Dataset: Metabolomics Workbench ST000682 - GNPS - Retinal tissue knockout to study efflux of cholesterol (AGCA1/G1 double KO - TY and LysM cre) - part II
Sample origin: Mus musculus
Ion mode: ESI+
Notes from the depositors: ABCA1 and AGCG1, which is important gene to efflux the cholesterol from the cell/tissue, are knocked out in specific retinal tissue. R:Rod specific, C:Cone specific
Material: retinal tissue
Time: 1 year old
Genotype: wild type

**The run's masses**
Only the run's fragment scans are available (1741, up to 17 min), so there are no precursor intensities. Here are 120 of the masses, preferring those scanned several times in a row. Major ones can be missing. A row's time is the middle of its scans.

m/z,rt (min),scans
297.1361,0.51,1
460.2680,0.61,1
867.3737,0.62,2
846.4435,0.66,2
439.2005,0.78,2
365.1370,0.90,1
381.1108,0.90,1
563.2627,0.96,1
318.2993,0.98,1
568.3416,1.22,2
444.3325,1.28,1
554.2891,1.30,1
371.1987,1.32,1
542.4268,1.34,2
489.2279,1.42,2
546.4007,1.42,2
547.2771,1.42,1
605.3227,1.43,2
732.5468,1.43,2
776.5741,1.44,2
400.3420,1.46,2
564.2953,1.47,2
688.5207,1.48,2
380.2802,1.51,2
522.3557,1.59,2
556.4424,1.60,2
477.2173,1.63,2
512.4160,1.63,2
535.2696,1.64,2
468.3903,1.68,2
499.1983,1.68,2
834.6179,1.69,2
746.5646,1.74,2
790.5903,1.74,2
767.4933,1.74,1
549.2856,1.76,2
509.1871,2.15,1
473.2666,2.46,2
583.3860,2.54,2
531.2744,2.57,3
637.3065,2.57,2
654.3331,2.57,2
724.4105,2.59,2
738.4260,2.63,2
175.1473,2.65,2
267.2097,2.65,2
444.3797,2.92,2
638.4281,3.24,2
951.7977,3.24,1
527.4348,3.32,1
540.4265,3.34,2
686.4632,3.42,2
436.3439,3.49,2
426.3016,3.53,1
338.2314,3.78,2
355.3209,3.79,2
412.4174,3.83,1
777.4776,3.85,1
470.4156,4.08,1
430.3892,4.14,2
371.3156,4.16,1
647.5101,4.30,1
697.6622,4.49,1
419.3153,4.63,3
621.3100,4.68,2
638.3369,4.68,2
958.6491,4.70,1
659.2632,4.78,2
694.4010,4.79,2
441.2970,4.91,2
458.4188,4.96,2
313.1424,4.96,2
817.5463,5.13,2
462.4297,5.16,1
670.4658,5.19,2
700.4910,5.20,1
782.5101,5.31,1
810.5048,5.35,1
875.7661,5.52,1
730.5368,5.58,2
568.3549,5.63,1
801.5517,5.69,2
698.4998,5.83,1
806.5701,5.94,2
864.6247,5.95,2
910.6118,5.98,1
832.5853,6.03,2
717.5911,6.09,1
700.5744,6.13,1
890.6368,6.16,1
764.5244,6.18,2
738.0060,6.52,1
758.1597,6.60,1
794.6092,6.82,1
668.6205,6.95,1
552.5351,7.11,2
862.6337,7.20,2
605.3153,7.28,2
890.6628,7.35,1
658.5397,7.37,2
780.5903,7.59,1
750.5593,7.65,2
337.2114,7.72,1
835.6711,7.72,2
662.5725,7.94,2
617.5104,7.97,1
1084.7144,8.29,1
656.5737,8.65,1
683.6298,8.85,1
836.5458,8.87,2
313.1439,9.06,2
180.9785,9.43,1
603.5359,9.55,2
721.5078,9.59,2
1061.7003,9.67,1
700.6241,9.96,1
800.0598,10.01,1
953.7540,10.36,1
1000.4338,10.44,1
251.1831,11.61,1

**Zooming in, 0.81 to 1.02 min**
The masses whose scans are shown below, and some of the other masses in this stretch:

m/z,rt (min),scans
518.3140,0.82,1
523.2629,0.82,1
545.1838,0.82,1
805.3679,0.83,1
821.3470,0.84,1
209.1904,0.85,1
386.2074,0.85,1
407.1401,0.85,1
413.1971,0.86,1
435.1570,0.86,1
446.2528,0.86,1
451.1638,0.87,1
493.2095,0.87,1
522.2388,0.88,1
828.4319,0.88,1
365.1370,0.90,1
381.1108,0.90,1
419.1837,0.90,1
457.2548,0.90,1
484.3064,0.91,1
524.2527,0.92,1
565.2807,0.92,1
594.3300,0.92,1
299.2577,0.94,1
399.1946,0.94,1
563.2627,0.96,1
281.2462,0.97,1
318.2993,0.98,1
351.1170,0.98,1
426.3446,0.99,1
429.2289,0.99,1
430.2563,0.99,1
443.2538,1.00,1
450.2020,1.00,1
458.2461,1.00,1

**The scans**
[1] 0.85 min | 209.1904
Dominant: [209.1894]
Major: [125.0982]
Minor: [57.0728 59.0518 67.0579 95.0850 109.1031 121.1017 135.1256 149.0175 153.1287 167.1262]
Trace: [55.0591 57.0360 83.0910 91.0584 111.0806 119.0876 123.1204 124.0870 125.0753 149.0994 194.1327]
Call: The ion is C14H25O+.

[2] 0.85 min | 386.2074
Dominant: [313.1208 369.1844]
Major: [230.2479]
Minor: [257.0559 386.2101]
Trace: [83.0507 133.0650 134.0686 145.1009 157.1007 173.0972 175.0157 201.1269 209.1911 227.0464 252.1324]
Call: Ion formula probably C19H33NO5P+.
Annotated peaks:
133.0650 C9H9O+
175.0157 C6H8O4P+
257.0559 C11H14O5P+
313.1208 C15H22O5P+ (loss of C4H11N)
369.1844 C19H30O5P+ (loss of NH3)
386.2101 C19H33NO5P+ (precursor)

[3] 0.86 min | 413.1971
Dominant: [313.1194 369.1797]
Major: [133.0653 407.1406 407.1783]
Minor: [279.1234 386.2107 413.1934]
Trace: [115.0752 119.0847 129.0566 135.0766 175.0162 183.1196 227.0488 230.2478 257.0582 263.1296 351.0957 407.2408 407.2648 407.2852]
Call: Ion formula probably C24H29O6+. A better scan would help confirm this. Some main peaks are unassigned, so the spectrum may be mixed.

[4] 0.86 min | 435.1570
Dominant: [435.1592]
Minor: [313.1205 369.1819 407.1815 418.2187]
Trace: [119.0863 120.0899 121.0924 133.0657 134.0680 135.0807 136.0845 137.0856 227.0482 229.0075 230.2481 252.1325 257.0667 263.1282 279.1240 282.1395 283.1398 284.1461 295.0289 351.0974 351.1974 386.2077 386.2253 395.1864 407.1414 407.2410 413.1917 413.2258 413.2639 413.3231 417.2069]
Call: Ion formula probably C24H28KO5+. This ion alone may not settle the call.

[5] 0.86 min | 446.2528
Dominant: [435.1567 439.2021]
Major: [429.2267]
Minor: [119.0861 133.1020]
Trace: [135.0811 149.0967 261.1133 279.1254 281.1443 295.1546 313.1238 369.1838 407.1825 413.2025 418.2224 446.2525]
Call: Precursor loses NH3 to 429.2267. Fragments with one fitting formula: 133.1020 C10H13+, 119.0861 C9H11+.

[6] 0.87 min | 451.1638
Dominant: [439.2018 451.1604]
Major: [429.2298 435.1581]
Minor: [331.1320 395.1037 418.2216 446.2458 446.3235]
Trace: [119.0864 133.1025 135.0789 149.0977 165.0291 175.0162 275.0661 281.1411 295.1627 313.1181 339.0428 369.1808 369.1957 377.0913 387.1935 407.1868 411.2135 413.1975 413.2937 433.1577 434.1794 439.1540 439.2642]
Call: Precursor loses C4H8 to 395.1037. Fragments with one fitting formula: 133.1025 C10H13+, 119.0864 C9H11+.

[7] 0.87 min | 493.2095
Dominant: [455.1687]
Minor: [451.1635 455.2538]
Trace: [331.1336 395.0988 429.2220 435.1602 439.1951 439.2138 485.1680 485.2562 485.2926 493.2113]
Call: Precursor loses C3H6 to 451.1635. Candidate ion formulas, none certain: C26H29N4O6+, score 0.16.

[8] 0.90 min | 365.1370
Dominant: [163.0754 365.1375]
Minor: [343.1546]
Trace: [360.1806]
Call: [M+Na]+ of C20H22O5; a weak lead is Di(propylene glycol) dibenzoate, CC(COCC(C)OC(=O)c1ccccc1)OC(=O)c1ccccc1 or something close to it. This ion alone may not settle the call.
Annotated peaks:
163.0754 C10H11O2+
365.1375 C20H22NaO5+ (precursor)

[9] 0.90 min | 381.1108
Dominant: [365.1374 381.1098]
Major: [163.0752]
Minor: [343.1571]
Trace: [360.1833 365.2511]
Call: Comes out with scan 8, and the two masses fit one molecule, C20H22O5, as [M+Na]+ there and [M+K]+ here. The ion is then C20H22KO5+.

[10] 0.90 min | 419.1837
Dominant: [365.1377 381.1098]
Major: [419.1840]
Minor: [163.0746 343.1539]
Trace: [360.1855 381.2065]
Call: Likely formula C24H28O5 ([M+Na]+, ion C24H28NaO5+). This ion alone may not settle the call.
Annotated peaks:
163.0746 C10H11O2+
419.1840 C24H28NaO5+ (precursor)

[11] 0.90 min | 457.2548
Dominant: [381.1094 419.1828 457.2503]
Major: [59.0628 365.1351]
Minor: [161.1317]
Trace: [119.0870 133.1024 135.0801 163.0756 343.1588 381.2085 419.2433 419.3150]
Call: Fragments with one fitting formula: 133.1024 C10H13+, 119.0870 C9H11+.

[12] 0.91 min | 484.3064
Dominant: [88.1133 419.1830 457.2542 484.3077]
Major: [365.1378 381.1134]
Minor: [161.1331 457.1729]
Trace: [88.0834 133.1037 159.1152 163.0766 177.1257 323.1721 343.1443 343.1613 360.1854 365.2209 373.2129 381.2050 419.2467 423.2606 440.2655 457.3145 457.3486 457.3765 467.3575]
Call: Fragments with one fitting formula: 161.1331 C12H17+, 88.1133 C5H14N+.

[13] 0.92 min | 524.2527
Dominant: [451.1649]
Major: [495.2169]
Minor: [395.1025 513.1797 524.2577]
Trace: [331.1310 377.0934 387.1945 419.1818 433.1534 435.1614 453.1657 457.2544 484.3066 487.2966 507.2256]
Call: Ion formula probably C26H38NO10+. This ion alone may not settle the call. Some main peaks are unassigned, so the spectrum may be mixed.

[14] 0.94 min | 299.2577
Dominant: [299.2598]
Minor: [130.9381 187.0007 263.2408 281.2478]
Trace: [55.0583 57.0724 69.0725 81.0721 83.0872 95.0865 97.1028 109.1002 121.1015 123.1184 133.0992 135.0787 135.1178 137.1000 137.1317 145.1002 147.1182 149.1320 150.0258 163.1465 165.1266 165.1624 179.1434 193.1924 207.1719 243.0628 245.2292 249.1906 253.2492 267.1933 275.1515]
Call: Ion formula probably C18H35O3+. A better scan would help confirm this.

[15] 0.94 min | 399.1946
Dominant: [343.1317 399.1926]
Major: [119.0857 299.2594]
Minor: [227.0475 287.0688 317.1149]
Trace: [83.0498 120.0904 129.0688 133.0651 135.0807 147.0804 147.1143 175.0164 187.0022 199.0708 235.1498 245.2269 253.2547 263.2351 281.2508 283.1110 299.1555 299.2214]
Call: Precursor loses C4H8 to 343.1317. Fragments with one fitting formula: 119.0857 C9H11+.

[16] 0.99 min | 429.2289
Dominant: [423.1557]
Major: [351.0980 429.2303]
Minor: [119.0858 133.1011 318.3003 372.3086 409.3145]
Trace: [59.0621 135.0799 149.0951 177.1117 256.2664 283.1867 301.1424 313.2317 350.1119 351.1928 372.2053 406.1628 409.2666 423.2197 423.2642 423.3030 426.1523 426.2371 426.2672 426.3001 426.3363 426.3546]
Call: Fragments with one fitting formula: 133.1011 C10H13+, 119.0858 C9H11+.

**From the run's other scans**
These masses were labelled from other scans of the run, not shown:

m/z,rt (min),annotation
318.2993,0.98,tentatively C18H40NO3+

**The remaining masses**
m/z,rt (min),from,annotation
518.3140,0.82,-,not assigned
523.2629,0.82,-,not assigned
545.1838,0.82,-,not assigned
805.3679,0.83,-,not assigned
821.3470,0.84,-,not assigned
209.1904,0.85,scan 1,probably C14H25O+
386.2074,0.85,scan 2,tentatively C19H33NO5P+
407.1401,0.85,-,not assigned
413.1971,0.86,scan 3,tentatively C24H29O6+ (the spectrum may be mixed)
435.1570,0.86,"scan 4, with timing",probably [M+K]+ of the molecule that gives 419.1837 (C24H28O5)
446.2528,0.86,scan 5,not assigned
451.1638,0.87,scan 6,not assigned
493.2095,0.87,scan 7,not assigned
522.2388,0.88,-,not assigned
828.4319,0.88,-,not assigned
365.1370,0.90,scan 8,"tentatively Di(propylene glycol) dibenzoate or an isomer, C20H22O5 [M+Na]+, usually a lab contaminant"
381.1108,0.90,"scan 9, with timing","probably [M+K]+ of the molecule that gives 365.1370 (tentatively Di(propylene glycol) dibenzoate or an isomer), usually a lab contaminant"
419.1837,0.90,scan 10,probably C24H28O5 [M+Na]+
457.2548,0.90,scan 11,not assigned
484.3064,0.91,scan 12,not assigned
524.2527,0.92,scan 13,tentatively C26H38NO10+ (the spectrum may be mixed)
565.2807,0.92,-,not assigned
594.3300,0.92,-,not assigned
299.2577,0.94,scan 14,tentatively C18H35O3+
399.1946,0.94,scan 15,not assigned
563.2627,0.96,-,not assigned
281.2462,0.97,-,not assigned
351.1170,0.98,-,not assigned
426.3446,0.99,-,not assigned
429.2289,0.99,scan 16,not assigned
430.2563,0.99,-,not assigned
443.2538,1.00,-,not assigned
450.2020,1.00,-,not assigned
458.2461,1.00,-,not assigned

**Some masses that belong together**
- At 0.90 min, 2 masses probably come from one molecule, tentatively Di(propylene glycol) dibenzoate or an isomer (C20H22O5), usually a lab contaminant: 365.1370 [M+Na]+ and 381.1108 [M+K]+.
- At 0.90 min, 2 masses probably come from one molecule, C24H28O5: 419.1837 [M+Na]+ and 435.1570 [M+K]+.